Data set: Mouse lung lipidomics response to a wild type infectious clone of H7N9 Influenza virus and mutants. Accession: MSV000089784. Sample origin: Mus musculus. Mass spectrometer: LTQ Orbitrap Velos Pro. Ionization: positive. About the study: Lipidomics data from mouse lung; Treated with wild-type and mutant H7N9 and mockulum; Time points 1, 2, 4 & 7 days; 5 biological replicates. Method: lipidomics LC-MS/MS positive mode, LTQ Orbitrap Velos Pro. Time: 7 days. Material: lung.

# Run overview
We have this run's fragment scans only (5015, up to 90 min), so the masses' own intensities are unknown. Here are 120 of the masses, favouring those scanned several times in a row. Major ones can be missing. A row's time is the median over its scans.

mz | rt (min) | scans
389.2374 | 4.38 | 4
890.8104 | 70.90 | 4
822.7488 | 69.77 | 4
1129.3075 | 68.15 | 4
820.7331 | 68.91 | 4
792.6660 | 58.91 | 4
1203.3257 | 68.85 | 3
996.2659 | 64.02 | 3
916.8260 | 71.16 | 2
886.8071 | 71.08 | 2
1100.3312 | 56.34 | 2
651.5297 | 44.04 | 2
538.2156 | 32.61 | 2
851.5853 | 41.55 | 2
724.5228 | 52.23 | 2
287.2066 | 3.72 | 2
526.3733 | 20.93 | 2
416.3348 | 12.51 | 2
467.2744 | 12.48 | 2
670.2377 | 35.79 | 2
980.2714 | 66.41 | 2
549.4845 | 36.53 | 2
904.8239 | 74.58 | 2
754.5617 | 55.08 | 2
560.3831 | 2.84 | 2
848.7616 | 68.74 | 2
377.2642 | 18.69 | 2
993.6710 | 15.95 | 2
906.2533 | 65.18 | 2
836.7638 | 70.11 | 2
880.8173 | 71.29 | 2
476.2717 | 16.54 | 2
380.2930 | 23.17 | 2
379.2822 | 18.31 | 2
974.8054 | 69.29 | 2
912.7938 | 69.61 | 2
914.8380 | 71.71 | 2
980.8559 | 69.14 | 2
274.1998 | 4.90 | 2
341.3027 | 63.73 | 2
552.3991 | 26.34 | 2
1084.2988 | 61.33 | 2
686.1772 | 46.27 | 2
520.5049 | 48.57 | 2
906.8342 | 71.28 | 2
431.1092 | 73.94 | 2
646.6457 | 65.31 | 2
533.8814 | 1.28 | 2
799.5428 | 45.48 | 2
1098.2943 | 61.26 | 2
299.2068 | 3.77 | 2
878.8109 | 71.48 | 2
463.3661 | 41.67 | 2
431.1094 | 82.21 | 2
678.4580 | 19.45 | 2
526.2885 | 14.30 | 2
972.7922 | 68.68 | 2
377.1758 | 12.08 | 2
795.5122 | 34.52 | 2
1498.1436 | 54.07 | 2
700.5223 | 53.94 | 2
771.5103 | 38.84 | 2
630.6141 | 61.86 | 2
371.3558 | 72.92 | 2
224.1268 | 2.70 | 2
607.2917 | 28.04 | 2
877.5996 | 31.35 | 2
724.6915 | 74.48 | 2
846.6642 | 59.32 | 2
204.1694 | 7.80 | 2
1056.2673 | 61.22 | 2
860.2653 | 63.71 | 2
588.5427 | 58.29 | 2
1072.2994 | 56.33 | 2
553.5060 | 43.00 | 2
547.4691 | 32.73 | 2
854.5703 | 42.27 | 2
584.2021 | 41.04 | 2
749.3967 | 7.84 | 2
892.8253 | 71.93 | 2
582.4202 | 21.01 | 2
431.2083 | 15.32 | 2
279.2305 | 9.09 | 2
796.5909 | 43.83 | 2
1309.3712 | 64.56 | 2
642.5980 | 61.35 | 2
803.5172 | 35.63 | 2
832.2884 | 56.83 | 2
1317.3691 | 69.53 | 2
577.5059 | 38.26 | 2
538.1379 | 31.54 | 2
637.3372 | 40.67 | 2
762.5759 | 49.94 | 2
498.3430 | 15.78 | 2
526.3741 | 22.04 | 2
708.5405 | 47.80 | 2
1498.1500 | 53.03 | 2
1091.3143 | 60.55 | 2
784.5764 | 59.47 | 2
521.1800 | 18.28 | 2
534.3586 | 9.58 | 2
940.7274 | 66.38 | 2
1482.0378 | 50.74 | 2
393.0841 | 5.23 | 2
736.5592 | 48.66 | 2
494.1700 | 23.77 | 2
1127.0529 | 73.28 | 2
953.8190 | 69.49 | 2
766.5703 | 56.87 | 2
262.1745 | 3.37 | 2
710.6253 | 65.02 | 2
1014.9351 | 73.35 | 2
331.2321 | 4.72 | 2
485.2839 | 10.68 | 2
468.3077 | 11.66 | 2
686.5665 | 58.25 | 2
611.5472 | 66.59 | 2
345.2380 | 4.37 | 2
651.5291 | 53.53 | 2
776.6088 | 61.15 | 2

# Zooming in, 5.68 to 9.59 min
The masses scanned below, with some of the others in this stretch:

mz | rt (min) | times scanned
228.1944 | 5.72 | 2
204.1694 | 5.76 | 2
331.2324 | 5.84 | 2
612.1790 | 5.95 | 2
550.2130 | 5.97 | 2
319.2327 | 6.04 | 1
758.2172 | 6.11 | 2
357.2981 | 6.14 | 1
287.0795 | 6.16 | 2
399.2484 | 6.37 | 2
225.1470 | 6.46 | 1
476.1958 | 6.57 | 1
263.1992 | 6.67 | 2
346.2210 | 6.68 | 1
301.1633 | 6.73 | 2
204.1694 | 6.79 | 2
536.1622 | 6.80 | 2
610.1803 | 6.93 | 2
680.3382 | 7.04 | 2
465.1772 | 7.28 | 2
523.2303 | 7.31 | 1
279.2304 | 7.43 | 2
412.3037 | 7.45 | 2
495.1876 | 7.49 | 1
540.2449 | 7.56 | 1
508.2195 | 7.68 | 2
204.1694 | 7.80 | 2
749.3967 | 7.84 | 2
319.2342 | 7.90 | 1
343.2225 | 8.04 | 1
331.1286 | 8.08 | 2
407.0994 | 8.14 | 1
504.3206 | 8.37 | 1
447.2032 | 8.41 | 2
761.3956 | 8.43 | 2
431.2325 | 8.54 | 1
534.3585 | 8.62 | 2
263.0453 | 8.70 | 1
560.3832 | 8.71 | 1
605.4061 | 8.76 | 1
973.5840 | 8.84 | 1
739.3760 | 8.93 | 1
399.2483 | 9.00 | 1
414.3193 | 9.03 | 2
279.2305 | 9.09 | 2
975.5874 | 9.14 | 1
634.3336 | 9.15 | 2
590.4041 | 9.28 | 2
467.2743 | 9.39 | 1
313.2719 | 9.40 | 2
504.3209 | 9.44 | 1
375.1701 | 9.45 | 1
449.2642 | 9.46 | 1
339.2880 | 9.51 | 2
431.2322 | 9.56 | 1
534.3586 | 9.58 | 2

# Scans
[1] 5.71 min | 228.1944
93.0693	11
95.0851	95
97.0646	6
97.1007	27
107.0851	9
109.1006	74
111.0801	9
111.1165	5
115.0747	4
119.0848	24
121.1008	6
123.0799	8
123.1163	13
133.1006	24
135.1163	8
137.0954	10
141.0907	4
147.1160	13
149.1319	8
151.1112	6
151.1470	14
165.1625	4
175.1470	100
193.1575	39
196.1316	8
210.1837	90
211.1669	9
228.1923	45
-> Composition C13H26NO2+; not identified further.
Peaks: 93.0693 C7H9+; 95.0851 C7H11+; 97.0646 C6H9O+; 97.1007 C7H13+; 107.0851 C8H11+; 109.1006 C8H13+; 111.0801 C7H11O+; 111.1165 C8H15+; 115.0747 C6H11O2+; 119.0848 C9H11+; 121.1008 C9H13+; 123.0799 C8H11O+; 123.1163 C9H15+; 133.1006 C10H13+; 135.1163 C10H15+; 147.1160 C11H15+; 149.1319 C11H17+; 151.1112 C10H15O+; 151.1470 C11H19+; 175.1470 C13H19+; 193.1575 C13H21O+; 210.1837 C13H24NO+; 228.1923 C13H26NO2+ (precursor)

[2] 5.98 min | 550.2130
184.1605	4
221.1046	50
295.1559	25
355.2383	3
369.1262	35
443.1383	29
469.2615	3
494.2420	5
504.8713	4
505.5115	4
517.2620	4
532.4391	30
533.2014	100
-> Reads as siloxane background ion. A better scan would help confirm this.

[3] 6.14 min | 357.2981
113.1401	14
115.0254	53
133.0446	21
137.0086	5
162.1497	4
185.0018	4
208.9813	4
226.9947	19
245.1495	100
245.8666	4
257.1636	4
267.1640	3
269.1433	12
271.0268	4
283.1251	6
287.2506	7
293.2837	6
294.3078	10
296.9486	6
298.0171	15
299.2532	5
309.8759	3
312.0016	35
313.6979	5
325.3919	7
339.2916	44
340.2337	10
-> Ion formula probably C21H41O4+. Much of the strong signal is not assigned to this ion.

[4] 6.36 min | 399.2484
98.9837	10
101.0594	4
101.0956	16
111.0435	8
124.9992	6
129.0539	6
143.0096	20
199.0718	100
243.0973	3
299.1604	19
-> [M+H]+ of C18H39O7P. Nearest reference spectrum Tri(butoxyethyl)phosphate, CCCCOCCOP(=O)(OCCOCCCC)OCCOCCCC; the fit is partial, so an isomer is as likely. Class: Organic acids and derivatives / Organic phosphoric acids and derivatives.
Peaks: 98.9837 H4O4P+; 101.0956 C6H13O+; 124.9992 C2H6O4P+; 143.0096 C2H8O5P+; 199.0718 C6H16O5P+; 243.0973 C8H20O6P+; 299.1604 C12H28O6P+

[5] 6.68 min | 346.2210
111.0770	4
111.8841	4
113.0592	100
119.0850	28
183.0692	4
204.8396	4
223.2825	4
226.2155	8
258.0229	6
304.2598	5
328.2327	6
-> Candidate ion formulas, none certain: C17H32NO6+, score 0.31. By mass alone: 119.0850 C9H11+, 113.0592 C6H9O2+.

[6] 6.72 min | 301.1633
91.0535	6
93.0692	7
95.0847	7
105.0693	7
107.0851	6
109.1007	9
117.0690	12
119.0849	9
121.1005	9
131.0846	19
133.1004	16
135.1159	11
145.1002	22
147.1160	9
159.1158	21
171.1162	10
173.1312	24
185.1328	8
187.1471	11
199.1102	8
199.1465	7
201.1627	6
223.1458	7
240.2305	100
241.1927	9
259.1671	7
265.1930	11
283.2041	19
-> By mass alone: 171.1162 C13H15+, 147.1160 C11H15+, 135.1159 C10H15+, 133.1004 C10H13+, 121.1005 C9H13+, 119.0849 C9H11+, 109.1007 C8H13+, 107.0851 C8H11+, 105.0693 C8H9+, 95.0847 C7H11+, 93.0692 C7H9+, 91.0535 C7H7+.

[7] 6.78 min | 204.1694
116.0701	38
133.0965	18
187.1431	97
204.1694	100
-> Composition C9H22N3O2+; not identified further.
Peaks: 116.0701 C5H10NO2+; 133.0965 C5H13N2O2+; 187.1431 C9H19N2O2+; 204.1694 C9H22N3O2+ (precursor)
Ranked candidates for C9H21N3O2 [M+H]+: methyl N-[3-(4-aminobutylamino)propyl]carbamate, COC(=O)NCCCNCCCCN (0.10); NCCCNCCCCNC(=O)CO (in silico) (0.03); methyl N-[4-(3-aminopropylamino)butyl]carbamate, COC(=O)NCCCCNCCCN (in silico) (0.03); other (0.84)

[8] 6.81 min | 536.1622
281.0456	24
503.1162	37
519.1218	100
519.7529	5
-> Reads as siloxane background ion. A better scan would help confirm this.

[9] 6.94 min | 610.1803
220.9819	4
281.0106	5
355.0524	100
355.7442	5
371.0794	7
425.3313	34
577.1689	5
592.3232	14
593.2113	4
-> Reads as siloxane background ion. A better scan would help confirm this.

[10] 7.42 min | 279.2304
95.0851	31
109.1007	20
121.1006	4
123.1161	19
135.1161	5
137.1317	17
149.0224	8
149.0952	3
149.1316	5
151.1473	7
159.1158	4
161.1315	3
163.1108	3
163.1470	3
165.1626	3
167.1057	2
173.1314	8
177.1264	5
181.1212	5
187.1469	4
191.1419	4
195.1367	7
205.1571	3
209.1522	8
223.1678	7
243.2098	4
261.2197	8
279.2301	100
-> Likely the lipid FA 18:3 (C18H30O2, [M+H]+).
Peaks: 95.0851 C7H11+; 109.1007 C8H13+; 121.1006 C9H13+; 123.1161 C9H15+; 135.1161 C10H15+; 137.1317 C10H17+; 149.0952 C10H13O+; 149.1316 C11H17+; 151.1473 C11H19+; 161.1315 C12H17+; 163.1108 C11H15O+; 163.1470 C12H19+; 165.1626 C12H21+; 167.1057 C10H15O2+; 177.1264 C12H17O+; 181.1212 C11H17O2+; 191.1419 C13H19O+; 195.1367 C12H19O2+; 205.1571 C14H21O+; 209.1522 C13H21O2+; 223.1678 C14H23O2+; 243.2098 C18H27+; 261.2197 C18H29O+; 279.2301 C18H31O2+ (precursor)

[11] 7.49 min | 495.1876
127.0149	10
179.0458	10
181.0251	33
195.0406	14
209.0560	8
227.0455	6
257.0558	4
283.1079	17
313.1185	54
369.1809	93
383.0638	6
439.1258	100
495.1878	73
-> Candidate ion formulas, none certain: C21H37O9P2+, score 0.63. If right, neutral C21H36O9P2, [M+H]+. Assuming C21H37O9P2+: assigned ions: 439.1258 C17H29O9P2+, 383.0638 C13H21O9P2+, 369.1809 C19H30O5P+, 313.1185 C15H22O5P+, 283.1079 C14H20O4P+, 227.0455 C10H12O4P+, 209.0560 C7H14O5P+, 195.0406 C6H12O5P+, 181.0251 C5H10O5P+, 179.0458 C6H12O4P+, 127.0149 C2H8O4P+. Losses from the precursor: C4H8 to 439.1258.

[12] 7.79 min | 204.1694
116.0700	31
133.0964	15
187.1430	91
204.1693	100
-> Composition C9H22N3O2+; not identified further.
Peaks: 116.0700 C5H10NO2+; 133.0964 C5H13N2O2+; 187.1430 C9H19N2O2+; 204.1693 C9H22N3O2+ (precursor)
Ranked candidates for C9H21N3O2 [M+H]+: methyl N-[3-(4-aminobutylamino)propyl]carbamate, COC(=O)NCCCNCCCCN (0.10); NCCCNCCCCNC(=O)CO (in silico) (0.03); methyl N-[4-(3-aminopropylamino)butyl]carbamate, COC(=O)NCCCCNCCCN (in silico) (0.03); other (0.84)

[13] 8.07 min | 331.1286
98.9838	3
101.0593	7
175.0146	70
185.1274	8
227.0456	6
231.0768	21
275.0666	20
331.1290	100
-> Losses from the precursor: C4H8 to 275.0666. By mass alone: 101.0593 C5H9O2+.

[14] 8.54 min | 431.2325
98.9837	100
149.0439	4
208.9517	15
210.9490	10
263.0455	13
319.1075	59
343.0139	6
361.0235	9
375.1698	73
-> Candidate ion formulas, none certain: C25H36O4P+, score 0.10. Losses from the precursor: C4H8 to 375.1698.

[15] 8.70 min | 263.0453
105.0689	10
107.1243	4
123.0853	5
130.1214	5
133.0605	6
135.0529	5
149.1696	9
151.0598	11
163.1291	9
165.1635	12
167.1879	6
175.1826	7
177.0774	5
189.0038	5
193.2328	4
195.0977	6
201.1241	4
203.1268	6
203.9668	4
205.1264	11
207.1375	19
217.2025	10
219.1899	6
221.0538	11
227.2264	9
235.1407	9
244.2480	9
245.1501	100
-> By mass alone: 105.0689 C8H9+.

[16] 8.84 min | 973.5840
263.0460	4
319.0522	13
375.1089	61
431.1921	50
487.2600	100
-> Ion formula probably C58H87O8P2+. Another ion of the same compound would help confirm this.
Peaks: 375.1089 C16H25O6P2+

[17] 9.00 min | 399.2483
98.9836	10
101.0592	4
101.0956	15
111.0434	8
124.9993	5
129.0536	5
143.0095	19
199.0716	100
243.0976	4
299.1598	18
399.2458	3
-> Level 3: C18H39O7P | [M+H]+ | Tri(butoxyethyl)phosphate or isomer | CCCCOCCOP(=O)(OCCOCCCC)OCCOCCCC.
Peaks: 98.9836 H4O4P+; 101.0956 C6H13O+; 124.9993 C2H6O4P+; 143.0095 C2H8O5P+; 199.0716 C6H16O5P+; 243.0976 C8H20O6P+; 299.1598 C12H28O6P+; 399.2458 C18H40O7P+ (precursor)

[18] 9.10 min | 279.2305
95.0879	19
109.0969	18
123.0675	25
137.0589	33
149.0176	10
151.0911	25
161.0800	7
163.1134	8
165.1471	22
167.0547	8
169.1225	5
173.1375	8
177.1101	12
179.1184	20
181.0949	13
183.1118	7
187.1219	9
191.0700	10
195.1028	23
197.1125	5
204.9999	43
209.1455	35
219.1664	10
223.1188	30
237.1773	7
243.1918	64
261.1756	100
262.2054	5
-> Composition C18H31O2+; not identified further. A better scan would help confirm this. Much of the strong signal is not assigned to this ion.

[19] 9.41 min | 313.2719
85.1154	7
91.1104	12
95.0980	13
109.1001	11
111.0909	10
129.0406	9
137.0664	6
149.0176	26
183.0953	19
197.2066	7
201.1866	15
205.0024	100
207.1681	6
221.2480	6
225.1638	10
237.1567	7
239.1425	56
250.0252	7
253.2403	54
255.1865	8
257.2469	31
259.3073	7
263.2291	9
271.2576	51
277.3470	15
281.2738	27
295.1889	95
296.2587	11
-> Ion formula probably C19H37O3+. Much of the strong signal is not assigned to this ion.

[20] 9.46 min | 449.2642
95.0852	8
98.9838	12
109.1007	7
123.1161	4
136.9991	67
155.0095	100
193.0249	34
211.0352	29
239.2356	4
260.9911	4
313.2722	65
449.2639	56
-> Candidate ion formulas, none certain: C22H42O7P+, score 0.25. By mass alone: 109.1007 C8H13+, 95.0852 C7H11+.

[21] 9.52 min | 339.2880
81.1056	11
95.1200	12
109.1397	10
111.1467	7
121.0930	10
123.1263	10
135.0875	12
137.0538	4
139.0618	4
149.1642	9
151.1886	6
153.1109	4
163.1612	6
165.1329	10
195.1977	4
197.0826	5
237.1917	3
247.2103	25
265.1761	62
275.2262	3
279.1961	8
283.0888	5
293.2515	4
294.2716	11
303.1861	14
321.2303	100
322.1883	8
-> Composition C21H39O3+; not identified further. A better scan would help confirm this. Much of the strong signal is not assigned to this ion.

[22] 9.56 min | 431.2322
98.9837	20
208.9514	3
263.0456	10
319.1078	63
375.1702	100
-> Candidate ion formulas, none certain: C25H36O4P+, score 0.16. Losses from the precursor: C4H8 to 375.1702.

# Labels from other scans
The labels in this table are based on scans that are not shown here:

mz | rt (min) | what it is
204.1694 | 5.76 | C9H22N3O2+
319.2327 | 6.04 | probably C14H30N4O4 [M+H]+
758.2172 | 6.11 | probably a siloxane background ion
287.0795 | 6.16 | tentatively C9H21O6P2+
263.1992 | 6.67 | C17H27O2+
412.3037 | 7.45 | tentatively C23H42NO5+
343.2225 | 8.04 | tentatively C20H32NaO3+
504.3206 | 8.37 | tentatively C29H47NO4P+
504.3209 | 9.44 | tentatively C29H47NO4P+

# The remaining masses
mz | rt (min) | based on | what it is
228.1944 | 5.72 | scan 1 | C13H26NO2+
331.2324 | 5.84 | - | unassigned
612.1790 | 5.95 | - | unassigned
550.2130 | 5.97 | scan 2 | probably a siloxane background ion
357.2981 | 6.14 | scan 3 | tentatively C21H41O4+ (the spectrum may be mixed)
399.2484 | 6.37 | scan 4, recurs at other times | tentatively Tri(butoxyethyl)phosphate or an isomer, C18H39O7P [M+H]+, usually a lab contaminant (perhaps background, or a peak's tail)
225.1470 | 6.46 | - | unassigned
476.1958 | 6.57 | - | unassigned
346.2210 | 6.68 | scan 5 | unassigned
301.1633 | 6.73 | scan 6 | unassigned
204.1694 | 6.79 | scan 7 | C9H22N3O2+
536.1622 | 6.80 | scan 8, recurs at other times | probably a siloxane background ion (perhaps background, or a peak's tail)
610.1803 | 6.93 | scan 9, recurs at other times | probably a siloxane background ion (perhaps background, or a peak's tail)
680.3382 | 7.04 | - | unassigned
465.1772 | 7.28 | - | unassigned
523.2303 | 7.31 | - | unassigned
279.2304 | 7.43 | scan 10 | likely FA 18:3, C18H30O2 [M+H]+
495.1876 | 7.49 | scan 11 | unassigned
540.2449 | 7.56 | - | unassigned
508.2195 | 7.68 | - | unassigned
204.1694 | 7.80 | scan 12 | C9H22N3O2+
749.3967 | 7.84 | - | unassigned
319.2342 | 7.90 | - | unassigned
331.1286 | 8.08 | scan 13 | unassigned
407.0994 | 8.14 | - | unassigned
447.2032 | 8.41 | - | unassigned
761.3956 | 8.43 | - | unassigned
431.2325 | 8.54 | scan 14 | unassigned
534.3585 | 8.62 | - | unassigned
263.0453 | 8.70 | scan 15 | unassigned
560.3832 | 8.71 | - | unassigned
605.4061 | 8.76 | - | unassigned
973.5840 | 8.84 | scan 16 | tentatively C58H87O8P2+
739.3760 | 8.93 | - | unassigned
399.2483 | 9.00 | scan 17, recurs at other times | tentatively Tri(butoxyethyl)phosphate or an isomer, C18H39O7P [M+H]+, usually a lab contaminant (perhaps background, or a peak's tail)
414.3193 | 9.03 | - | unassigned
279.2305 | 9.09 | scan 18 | probably C18H31O2+ (the spectrum may be mixed)
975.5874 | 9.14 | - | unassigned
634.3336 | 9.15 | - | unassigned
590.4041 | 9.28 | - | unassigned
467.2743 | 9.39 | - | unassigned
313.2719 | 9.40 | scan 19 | tentatively C19H37O3+ (the spectrum may be mixed)
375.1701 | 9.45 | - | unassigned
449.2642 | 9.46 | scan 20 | unassigned
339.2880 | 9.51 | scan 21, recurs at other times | probably C21H39O3+ (the spectrum may be mixed) (perhaps background, or a peak's tail)
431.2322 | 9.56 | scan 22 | unassigned
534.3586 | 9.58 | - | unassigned